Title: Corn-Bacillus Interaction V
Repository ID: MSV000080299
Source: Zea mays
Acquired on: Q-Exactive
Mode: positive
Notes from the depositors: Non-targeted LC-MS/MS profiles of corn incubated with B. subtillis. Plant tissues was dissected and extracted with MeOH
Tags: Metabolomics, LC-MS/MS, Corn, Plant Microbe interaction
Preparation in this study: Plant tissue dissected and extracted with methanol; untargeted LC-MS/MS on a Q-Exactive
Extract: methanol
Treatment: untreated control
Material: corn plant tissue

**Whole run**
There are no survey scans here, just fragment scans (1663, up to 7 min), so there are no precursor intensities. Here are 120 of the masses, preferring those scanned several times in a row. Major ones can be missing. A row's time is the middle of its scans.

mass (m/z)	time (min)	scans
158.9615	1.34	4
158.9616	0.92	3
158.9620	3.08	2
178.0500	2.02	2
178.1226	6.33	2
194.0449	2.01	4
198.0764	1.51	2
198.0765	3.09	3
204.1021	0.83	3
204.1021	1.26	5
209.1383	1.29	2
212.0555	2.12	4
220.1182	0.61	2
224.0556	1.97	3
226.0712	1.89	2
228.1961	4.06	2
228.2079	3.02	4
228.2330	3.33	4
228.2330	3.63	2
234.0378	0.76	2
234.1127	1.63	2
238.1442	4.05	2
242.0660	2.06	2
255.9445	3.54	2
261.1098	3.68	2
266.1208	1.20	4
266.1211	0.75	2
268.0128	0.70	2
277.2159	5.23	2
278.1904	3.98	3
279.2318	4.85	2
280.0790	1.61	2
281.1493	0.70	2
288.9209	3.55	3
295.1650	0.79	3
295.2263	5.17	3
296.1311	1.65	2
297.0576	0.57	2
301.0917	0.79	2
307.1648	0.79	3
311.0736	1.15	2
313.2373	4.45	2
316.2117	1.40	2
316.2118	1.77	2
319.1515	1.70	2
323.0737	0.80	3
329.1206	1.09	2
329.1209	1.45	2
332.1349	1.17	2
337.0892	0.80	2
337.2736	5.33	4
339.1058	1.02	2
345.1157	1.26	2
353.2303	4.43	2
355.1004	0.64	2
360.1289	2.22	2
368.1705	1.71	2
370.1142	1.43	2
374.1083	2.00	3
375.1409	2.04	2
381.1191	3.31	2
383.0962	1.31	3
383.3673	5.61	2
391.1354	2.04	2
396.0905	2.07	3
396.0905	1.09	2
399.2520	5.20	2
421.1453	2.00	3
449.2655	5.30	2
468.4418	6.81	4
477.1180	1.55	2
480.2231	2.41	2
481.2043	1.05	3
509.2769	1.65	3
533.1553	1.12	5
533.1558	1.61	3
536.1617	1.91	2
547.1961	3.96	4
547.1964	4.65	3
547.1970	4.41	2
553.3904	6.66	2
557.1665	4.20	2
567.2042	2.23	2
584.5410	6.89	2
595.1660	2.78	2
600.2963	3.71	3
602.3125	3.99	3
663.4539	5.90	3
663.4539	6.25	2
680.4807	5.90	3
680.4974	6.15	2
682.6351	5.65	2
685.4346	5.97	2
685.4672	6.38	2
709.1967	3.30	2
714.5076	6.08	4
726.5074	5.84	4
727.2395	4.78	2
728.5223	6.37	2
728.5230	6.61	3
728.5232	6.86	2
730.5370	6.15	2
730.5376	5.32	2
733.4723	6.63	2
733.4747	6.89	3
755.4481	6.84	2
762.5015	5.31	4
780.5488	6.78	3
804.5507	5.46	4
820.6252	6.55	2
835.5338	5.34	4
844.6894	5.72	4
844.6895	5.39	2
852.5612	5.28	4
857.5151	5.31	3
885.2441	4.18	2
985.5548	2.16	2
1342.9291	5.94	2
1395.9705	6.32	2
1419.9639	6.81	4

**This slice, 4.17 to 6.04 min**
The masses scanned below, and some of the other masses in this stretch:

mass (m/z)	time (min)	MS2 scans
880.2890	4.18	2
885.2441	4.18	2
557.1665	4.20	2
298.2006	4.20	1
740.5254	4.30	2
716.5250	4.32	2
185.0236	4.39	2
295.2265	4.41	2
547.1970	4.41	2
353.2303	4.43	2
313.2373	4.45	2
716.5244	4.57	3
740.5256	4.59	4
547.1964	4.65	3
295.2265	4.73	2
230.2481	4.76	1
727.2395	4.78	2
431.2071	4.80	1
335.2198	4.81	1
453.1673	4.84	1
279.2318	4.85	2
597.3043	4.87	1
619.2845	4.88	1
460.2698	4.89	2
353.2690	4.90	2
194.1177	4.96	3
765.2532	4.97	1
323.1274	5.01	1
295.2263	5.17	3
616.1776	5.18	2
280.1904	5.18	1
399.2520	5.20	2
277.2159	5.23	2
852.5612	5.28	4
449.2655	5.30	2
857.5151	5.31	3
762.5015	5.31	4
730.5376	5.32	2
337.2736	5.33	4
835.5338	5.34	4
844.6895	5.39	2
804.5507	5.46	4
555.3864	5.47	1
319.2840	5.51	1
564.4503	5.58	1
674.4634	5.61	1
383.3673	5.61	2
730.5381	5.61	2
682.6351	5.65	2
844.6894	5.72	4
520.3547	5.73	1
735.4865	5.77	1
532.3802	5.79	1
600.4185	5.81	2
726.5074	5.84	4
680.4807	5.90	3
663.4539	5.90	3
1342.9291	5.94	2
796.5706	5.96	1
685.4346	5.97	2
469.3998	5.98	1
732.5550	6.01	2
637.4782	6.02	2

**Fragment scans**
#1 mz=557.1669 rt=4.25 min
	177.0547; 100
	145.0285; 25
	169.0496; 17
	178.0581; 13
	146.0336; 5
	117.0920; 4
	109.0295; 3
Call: The ion is C28H29O12+. Confidence 0.91. Likely class: Cinnamic acids and derivatives.
Peaks:
- 145.0285 = C9H5O2+
- 169.0496 = C8H9O4+
- 177.0547 = C10H9O3+

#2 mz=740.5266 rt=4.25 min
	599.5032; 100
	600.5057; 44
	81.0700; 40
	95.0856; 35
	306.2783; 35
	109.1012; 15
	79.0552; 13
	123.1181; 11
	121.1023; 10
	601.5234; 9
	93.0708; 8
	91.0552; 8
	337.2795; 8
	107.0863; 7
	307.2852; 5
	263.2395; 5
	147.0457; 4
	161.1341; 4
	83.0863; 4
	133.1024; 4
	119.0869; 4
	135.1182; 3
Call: Lipid: PE 36:4 (C41H74NO8P, [M+H]+).
Peaks:
- 79.0552 = C6H7+
- 81.0700 = C6H9+
- 91.0552 = C7H7+
- 93.0708 = C7H9+
- 95.0856 = C7H11+
- 107.0863 = C8H11+
- 109.1012 = C8H13+
- 306.2783 = C20H36NO+
- 599.5032 = C39H67O4+

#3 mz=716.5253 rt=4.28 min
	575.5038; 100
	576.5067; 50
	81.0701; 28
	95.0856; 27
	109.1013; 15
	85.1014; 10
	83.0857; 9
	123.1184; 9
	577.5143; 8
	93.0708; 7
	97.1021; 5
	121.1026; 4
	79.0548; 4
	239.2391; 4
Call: Fragments are those of a phosphatidylethanolamine. Mass fits PE 34:2, C39H74NO8P, as [M+H]+.
Peaks:
- 79.0548 = C6H7+
- 81.0701 = C6H9+
- 83.0857 = C6H11+
- 85.1014 = C6H13+
- 93.0708 = C7H9+
- 95.0856 = C7H11+
- 97.1021 = C7H13+
- 109.1013 = C8H13+
- 575.5038 = C37H67O4+

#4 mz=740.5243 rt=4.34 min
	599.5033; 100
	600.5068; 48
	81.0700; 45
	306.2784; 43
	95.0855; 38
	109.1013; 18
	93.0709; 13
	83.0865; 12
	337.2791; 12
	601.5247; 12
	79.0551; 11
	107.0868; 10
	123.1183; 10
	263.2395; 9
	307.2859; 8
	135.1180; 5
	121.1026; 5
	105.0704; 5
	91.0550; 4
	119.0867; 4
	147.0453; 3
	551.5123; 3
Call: Level 3: PE 36:4 | C41H74NO8P | [M+H]+.
Peaks:
- 79.0551 = C6H7+
- 81.0700 = C6H9+
- 83.0865 = C6H11+
- 91.0550 = C7H7+
- 93.0709 = C7H9+
- 95.0855 = C7H11+
- 105.0704 = C8H9+
- 109.1013 = C8H13+
- 306.2784 = C20H36NO+
- 599.5033 = C39H67O4+

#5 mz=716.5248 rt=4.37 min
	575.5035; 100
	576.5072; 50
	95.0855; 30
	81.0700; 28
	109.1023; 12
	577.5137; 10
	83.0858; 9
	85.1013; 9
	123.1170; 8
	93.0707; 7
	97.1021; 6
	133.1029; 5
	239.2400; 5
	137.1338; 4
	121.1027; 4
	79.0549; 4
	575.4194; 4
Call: phosphatidylethanolamine; PE 34:2; C39H74NO8P; [M+H]+.
Peaks:
- 79.0549 = C6H7+
- 81.0700 = C6H9+
- 83.0858 = C6H11+
- 85.1013 = C6H13+
- 93.0707 = C7H9+
- 95.0855 = C7H11+
- 97.1021 = C7H13+
- 123.1170 = C9H15+
- 575.5035 = C37H67O4+

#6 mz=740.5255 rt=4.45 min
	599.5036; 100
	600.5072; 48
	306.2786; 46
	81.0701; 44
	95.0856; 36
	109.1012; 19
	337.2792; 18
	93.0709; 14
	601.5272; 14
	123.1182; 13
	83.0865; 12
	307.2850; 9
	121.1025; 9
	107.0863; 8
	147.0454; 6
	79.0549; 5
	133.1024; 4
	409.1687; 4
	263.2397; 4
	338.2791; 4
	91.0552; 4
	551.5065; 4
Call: Fragments are those of a phosphatidylethanolamine. Mass fits PE 36:4, C41H74NO8P, as [M+H]+.
Peaks:
- 79.0549 = C6H7+
- 81.0701 = C6H9+
- 83.0865 = C6H11+
- 93.0709 = C7H9+
- 95.0856 = C7H11+
- 107.0863 = C8H11+
- 109.1012 = C8H13+
- 306.2786 = C20H36NO+
- 599.5036 = C39H67O4+

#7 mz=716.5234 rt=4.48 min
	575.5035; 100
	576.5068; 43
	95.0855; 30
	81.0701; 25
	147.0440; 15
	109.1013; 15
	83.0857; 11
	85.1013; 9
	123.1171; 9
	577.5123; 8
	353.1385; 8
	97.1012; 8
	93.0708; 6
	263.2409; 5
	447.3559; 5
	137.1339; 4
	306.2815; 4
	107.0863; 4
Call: Level 3: PE 34:2 | C39H74NO8P | [M+H]+.
Peaks:
- 81.0701 = C6H9+
- 83.0857 = C6H11+
- 85.1013 = C6H13+
- 93.0708 = C7H9+
- 95.0855 = C7H11+
- 97.1012 = C7H13+
- 109.1013 = C8H13+
- 123.1171 = C9H15+
- 147.0440 = C9H7O2+
- 575.5035 = C37H67O4+

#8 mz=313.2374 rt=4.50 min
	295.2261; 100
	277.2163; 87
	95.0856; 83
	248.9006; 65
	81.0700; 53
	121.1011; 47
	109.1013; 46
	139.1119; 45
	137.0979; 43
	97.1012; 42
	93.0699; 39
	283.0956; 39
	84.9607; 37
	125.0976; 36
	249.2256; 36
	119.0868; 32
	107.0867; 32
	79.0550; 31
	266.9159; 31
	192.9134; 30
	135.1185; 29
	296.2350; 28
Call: The ion is C18H33O4+. Confidence 1.00.
Peaks:
- 79.0550 = C6H7+
- 81.0700 = C6H9+
- 93.0699 = C7H9+
- 95.0856 = C7H11+
- 97.1012 = C7H13+
- 109.1013 = C8H13+
- 121.1011 = C9H13+
- 139.1119 = C9H15O+
- 277.2163 = C18H29O2+ loss of 2 H2O
- 295.2261 = C18H31O3+ loss of H2O

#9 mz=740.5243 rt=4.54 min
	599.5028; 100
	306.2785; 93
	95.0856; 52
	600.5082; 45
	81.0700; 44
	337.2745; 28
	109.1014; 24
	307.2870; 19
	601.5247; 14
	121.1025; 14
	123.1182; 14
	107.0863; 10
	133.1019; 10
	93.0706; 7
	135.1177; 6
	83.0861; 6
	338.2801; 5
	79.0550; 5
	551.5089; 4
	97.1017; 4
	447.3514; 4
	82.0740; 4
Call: Fragments are those of a phosphatidylethanolamine. Mass fits PE 36:4, C41H74NO8P, as [M+H]+. Sum composition; the individual chains are not resolved.
Peaks:
- 79.0550 = C6H7+
- 81.0700 = C6H9+
- 83.0861 = C6H11+
- 93.0706 = C7H9+
- 95.0856 = C7H11+
- 97.1017 = C7H13+
- 107.0863 = C8H11+
- 109.1014 = C8H13+
- 133.1019 = C10H13+
- 135.1177 = C10H15+
- 306.2785 = C20H36NO+
- 337.2745 = C21H37O3+
- 599.5028 = C39H67O4+

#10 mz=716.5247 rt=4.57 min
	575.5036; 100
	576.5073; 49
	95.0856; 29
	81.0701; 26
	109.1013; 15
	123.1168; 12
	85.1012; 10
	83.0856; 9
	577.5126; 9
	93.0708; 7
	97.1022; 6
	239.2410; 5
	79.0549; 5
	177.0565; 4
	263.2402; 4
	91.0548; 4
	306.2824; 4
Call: Fragments are those of a phosphatidylethanolamine. Mass fits PE 34:2, C39H74NO8P, as [M+H]+.
Peaks:
- 79.0549 = C6H7+
- 81.0701 = C6H9+
- 83.0856 = C6H11+
- 85.1012 = C6H13+
- 93.0708 = C7H9+
- 95.0856 = C7H11+
- 97.1022 = C7H13+
- 109.1013 = C8H13+
- 123.1168 = C9H15+
- 575.5036 = C37H67O4+

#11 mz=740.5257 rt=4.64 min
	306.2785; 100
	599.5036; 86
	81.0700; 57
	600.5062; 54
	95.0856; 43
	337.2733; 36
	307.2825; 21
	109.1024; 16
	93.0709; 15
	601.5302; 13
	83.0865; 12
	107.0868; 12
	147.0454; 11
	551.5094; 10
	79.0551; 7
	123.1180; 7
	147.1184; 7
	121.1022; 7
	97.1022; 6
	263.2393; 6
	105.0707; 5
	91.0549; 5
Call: [M+H]+ of PE 36:4, C41H74NO8P (rule-based lipid annotation).
Peaks:
- 79.0551 = C6H7+
- 81.0700 = C6H9+
- 83.0865 = C6H11+
- 91.0549 = C7H7+
- 93.0709 = C7H9+
- 95.0856 = C7H11+
- 97.1022 = C7H13+
- 105.0707 = C8H9+
- 121.1022 = C9H13+
- 306.2785 = C20H36NO+
- 337.2733 = C21H37O3+
- 599.5036 = C39H67O4+

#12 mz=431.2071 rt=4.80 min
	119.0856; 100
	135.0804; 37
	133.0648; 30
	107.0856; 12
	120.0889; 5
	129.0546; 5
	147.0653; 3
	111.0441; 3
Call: Tentative composition C24H31O7+. Confidence 0.58.
Peaks:
- 107.0856 = C8H11+
- 119.0856 = C9H11+
- 129.0546 = C6H9O3+
- 133.0648 = C9H9O+
- 135.0804 = C9H11O+

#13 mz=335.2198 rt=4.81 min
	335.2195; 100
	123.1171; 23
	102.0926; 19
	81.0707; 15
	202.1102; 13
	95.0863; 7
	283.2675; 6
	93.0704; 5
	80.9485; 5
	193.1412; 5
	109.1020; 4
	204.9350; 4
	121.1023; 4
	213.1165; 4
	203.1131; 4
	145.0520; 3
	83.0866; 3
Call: Tentative composition C18H32NaO4+. This scan alone may not settle the call.

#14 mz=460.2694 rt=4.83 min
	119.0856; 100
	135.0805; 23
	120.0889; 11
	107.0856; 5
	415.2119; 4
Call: C26H38NO6+; most likely C26H34O6 as [M+NH4]+. No structure assigned. This scan alone may not settle the call. Confidence 0.71.
Peaks:
- 107.0856 = C8H11+
- 119.0856 = C9H11+
- 135.0805 = C9H11O+
- 415.2119 = C24H31O6+ loss of C2H7N

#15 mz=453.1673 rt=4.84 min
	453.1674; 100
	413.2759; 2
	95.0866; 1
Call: Tentative composition C24H30KO6+. This scan alone may not settle the call.

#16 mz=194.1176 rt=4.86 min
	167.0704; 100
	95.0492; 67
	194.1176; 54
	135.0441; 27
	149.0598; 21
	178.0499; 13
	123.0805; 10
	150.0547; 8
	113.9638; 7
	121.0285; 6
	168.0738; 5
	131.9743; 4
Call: The ion is C11H16NO2+. Confidence 0.92.
Peaks:
- 95.0492 = C6H7O+ loss of C5H9NO
- 121.0285 = C7H5O2+ loss of C4H11N
- 123.0805 = C8H11O+ loss of C3H5NO
- 135.0441 = C8H7O2+ loss of C3H9N
- 149.0598 = C9H9O2+ loss of C2H7N
- 150.0547 = C8H8NO2+ loss of C3H8
- 194.1176 = C11H16NO2+ precursor

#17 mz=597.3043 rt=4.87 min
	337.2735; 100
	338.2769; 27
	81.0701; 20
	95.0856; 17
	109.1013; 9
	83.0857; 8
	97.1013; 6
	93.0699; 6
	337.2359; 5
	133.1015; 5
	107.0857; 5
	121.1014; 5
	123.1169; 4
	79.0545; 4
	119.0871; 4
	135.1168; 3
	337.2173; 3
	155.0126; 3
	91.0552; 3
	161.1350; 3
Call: A weak lead: LPI 18:2, C27H49O12P, [M+H]+. Confidence 0.65.
Peaks:
- 79.0545 = C6H7+
- 81.0701 = C6H9+
- 83.0857 = C6H11+
- 93.0699 = C7H9+
- 95.0856 = C7H11+
- 97.1013 = C7H13+
- 107.0857 = C8H11+
- 109.1013 = C8H13+
- 121.1014 = C9H13+
- 123.1169 = C9H15+
- 133.1015 = C10H13+
- 337.2735 = C21H37O3+

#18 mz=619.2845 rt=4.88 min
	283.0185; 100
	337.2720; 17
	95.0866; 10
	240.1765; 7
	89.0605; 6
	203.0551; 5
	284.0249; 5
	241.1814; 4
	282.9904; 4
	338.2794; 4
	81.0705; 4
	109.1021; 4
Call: Elutes with scan 17, and together they fit one molecule, C27H49O12P, as [M+H]+ there and [M+Na]+ here. Likely the lipid LPI 18:2 (C27H49O12P, [M+Na]+). Confidence 0.89.
Peaks:
- 89.0605 = C4H9O2+
- 95.0866 = C7H11+
- 203.0551 = C8H11O6+
- 283.0185 = C6H13NaO9P+
- 337.2720 = C19H38NaO3+

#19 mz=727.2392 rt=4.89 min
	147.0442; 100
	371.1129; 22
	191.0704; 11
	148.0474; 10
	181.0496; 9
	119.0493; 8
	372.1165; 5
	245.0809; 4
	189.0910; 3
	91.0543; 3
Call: Tentative composition C40H39O13+. Confidence 0.77.
Peaks:
- 119.0493 = C8H7O+
- 147.0442 = C9H7O2+
- 181.0496 = C9H9O4+
- 191.0704 = C11H11O3+
- 245.0809 = C14H13O4+
- 371.1129 = C20H19O7+

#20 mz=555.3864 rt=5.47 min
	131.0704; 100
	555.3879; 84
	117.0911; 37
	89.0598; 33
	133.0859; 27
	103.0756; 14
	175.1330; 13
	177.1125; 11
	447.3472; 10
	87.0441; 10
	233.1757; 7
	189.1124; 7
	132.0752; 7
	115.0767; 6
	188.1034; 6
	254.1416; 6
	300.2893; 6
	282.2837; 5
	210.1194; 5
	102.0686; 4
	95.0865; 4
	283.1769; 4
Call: By mass alone: 133.0859 C6H13O3+, 131.0704 C6H11O3+, 117.0911 C6H13O2+, 103.0756 C5H11O2+, 89.0598 C4H9O2+, 87.0441 C4H7O2+. Possible markers: 133.0859 (polyethylene glycol unit), 89.0598 (polyethylene glycol unit). No formula scored well. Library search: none.

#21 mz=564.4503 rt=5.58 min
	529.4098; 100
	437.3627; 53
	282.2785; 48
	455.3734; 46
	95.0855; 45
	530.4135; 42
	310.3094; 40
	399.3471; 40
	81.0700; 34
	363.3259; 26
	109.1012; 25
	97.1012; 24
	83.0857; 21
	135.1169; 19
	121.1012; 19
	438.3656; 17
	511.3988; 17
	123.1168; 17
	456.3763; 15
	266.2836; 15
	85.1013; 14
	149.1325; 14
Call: Tentative composition C30H62NO8+. This scan alone may not settle the call. Confidence 0.76.
Peaks:
- 81.0700 = C6H9+
- 83.0857 = C6H11+
- 85.1013 = C6H13+
- 95.0855 = C7H11+
- 97.1012 = C7H13+
- 109.1012 = C8H13+
- 121.1012 = C9H13+
- 123.1168 = C9H15+
- 135.1169 = C10H15+
- 149.1325 = C11H17+
- 266.2836 = C18H36N+
- 282.2785 = C18H36NO+
- 310.3094 = C20H40NO+
- 399.3471 = C24H47O4+
- 437.3627 = C27H49O4+
- 455.3734 = C27H51O5+
- 511.3988 = C30H55O6+ loss of 2 H2O + NH3
- 529.4098 = C30H57O7+ loss of H2O + NH3

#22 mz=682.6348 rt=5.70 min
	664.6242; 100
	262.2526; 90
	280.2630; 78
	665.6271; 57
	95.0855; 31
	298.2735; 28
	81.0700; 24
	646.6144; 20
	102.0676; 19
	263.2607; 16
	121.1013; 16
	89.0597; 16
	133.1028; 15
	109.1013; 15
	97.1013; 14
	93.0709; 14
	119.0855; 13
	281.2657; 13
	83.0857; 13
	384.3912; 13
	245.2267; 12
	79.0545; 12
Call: The ion is C42H84NO5+. Confidence 0.91.
Peaks:
- 79.0545 = C6H7+
- 81.0700 = C6H9+
- 83.0857 = C6H11+
- 93.0709 = C7H9+
- 95.0855 = C7H11+
- 97.1013 = C7H13+
- 109.1013 = C8H13+
- 119.0855 = C9H11+
- 121.1013 = C9H13+
- 245.2267 = C18H29+
- 262.2526 = C18H32N+
- 280.2630 = C18H34NO+
- 298.2735 = C18H36NO2+
- 646.6144 = C42H80NO3+ loss of 2 H2O
- 664.6242 = C42H82NO4+ loss of H2O

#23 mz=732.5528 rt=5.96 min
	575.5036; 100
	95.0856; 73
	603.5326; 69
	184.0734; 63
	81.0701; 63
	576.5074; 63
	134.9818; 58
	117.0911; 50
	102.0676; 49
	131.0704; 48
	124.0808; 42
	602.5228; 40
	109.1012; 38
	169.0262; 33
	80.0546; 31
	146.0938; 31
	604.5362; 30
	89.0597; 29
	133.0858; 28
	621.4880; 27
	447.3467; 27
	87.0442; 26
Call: Tentative composition C40H79NO8P+. Confidence 0.77. Likely class: Glycerophospholipids.
Peaks:
- 81.0701 = C6H9+
- 87.0442 = C4H7O2+
- 95.0856 = C7H11+
- 109.1012 = C8H13+
- 117.0911 = C6H13O2+
- 131.0704 = C6H11O3+
- 169.0262 = C4H10O5P+
- 184.0734 = C5H15NO4P+
- 575.5036 = C37H67O4+
- 603.5326 = C39H71O4+

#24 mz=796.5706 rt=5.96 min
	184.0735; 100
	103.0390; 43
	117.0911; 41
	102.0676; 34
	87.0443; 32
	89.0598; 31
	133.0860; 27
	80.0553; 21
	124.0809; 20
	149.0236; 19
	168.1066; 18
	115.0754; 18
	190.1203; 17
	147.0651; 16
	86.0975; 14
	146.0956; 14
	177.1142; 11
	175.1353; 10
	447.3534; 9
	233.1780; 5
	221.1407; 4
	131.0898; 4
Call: By mass alone: 133.0860 C6H13O3+, 117.0911 C6H13O2+, 115.0754 C6H11O2+, 103.0390 C4H7O3+, 89.0598 C4H9O2+, 87.0443 C4H7O2+. Possible markers: 133.0860 (polyethylene glycol unit), 89.0598 (polyethylene glycol unit). No formula scored well. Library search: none.

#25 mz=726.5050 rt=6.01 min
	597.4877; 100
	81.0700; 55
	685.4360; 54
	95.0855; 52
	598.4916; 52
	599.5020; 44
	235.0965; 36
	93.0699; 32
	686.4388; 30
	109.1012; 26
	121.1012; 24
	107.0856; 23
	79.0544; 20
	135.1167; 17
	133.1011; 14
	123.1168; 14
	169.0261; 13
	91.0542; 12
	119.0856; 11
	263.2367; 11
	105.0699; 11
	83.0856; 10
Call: The ion is C38H74NNaO8P+. This ion alone may not settle the call. Confidence 0.96.
Peaks:
- 79.0544 = C6H7+
- 81.0700 = C6H9+
- 83.0856 = C6H11+
- 91.0542 = C7H7+
- 93.0699 = C7H9+
- 95.0855 = C7H11+
- 105.0699 = C8H9+
- 107.0856 = C8H11+
- 109.1012 = C8H13+
- 119.0856 = C9H11+
- 121.1012 = C9H13+
- 123.1168 = C9H15+
- 133.1011 = C10H13+
- 135.1167 = C10H15+
- 235.0965 = C13H15O4+
- 263.2367 = C18H31O+
- 598.4916 = C33H70NNaO4P+
- 599.5020 = C37H68NaO4+

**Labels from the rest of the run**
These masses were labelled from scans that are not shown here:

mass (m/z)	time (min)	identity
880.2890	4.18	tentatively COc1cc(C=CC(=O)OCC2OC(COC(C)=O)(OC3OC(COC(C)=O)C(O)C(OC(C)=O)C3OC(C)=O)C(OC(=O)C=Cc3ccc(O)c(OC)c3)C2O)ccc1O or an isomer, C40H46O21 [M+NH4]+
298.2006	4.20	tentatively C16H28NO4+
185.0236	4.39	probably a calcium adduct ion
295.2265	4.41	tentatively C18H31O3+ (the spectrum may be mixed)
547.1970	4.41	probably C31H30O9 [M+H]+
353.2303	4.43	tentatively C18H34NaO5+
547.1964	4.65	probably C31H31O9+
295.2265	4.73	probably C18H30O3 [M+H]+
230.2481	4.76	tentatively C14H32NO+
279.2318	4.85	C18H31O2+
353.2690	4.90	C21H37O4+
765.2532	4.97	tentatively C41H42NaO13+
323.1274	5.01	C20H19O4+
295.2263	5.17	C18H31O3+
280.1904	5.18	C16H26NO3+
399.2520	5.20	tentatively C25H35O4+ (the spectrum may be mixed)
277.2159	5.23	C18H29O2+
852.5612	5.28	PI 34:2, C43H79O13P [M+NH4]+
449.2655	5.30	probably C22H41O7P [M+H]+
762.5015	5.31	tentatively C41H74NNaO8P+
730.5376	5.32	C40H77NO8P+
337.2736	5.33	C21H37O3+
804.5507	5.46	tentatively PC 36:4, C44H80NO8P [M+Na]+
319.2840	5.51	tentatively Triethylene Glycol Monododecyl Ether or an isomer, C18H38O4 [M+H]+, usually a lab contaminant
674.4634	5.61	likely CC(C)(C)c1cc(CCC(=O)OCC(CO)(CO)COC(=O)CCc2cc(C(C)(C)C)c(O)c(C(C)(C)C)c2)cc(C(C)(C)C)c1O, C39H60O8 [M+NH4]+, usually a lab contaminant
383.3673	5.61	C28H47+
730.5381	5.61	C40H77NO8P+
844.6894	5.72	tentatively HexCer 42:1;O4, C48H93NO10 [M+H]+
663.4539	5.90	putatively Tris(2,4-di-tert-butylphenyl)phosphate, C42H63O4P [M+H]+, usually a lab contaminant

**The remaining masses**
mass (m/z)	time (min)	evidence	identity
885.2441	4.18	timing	probably [M+Na]+ of the molecule that gives 880.2890 (C40H46O21)
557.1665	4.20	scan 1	C28H29O12+
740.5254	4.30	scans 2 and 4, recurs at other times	PE 36:4, C41H74NO8P [M+H]+ (perhaps background, or a peak's tail)
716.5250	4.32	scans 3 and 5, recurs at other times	PE 34:2, C39H74NO8P [M+H]+ (perhaps background, or a peak's tail)
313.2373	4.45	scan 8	C18H33O4+
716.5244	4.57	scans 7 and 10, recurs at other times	PE 34:2, C39H74NO8P [M+H]+ (perhaps background, or a peak's tail)
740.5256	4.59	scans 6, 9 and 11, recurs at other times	PE 36:4, C41H74NO8P [M+H]+ (perhaps background, or a peak's tail)
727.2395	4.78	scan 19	tentatively C40H39O13+
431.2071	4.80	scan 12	tentatively C24H31O7+
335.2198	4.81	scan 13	tentatively C18H32NaO4+
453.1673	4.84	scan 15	tentatively C24H30KO6+
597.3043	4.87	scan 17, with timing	probably [M+H]+ of the molecule that gives 619.2845 (likely LPI 18:2)
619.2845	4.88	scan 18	likely LPI 18:2, C27H49O12P [M+Na]+
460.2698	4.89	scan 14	probably C26H34O6 [M+NH4]+
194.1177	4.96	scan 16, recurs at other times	C11H16NO2+ (perhaps background, or a peak's tail)
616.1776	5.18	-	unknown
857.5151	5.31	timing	probably [M+Na]+ of the molecule that gives 852.5612 (PI 34:2)
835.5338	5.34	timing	probably [M+H]+ of the molecule that gives 852.5612 (PI 34:2)
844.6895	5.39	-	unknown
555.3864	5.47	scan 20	unknown
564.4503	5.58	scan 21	tentatively C30H62NO8+
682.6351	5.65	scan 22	C42H84NO5+
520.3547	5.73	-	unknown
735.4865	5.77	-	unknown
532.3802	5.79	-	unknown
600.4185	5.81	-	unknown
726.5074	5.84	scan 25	probably C38H74NNaO8P+
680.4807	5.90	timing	probably [M+NH4]+ of the molecule that gives 663.4539 (putatively Tris(2,4-di-tert-butylphenyl)phosphate), usually a lab contaminant
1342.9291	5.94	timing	probably [2M+NH4]+ of the molecule that gives 663.4539 (putatively Tris(2,4-di-tert-butylphenyl)phosphate), usually a lab contaminant
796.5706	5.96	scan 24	unknown
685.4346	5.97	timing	probably [M+Na]+ of the molecule that gives 663.4539 (putatively Tris(2,4-di-tert-butylphenyl)phosphate), usually a lab contaminant
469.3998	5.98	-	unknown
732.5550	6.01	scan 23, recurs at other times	tentatively C40H79NO8P+ (perhaps background, or a peak's tail)
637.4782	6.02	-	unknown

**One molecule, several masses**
- At 4.18 min, 2 masses probably come from one molecule, tentatively COc1cc(C=CC(=O)OCC2OC(COC(C)=O)(OC3OC(COC(C)=O)C(O)C(OC(C)=O)C3OC(C)=O)C(OC(=O)C=Cc3ccc(O)c(OC)c3)C2O)ccc1O or an isomer (C40H46O21): 880.2890 [M+NH4]+ and 885.2441 [M+Na]+.
- At 4.88 min, 2 masses probably come from one molecule, likely LPI 18:2 (C27H49O12P): 619.2845 [M+Na]+ and 597.3043 [M+H]+.
- At 5.28 min, 3 masses probably come from one molecule, PI 34:2 (C43H79O13P): 852.5612 [M+NH4]+, 835.5338 [M+H]+ and 857.5151 [M+Na]+.
- At 5.90 min, 4 masses probably come from one molecule, putatively Tris(2,4-di-tert-butylphenyl)phosphate (C42H63O4P), usually a lab contaminant: 663.4539 [M+H]+, 685.4346 [M+Na]+, 680.4807 [M+NH4]+ and 1342.9291 [2M+NH4]+.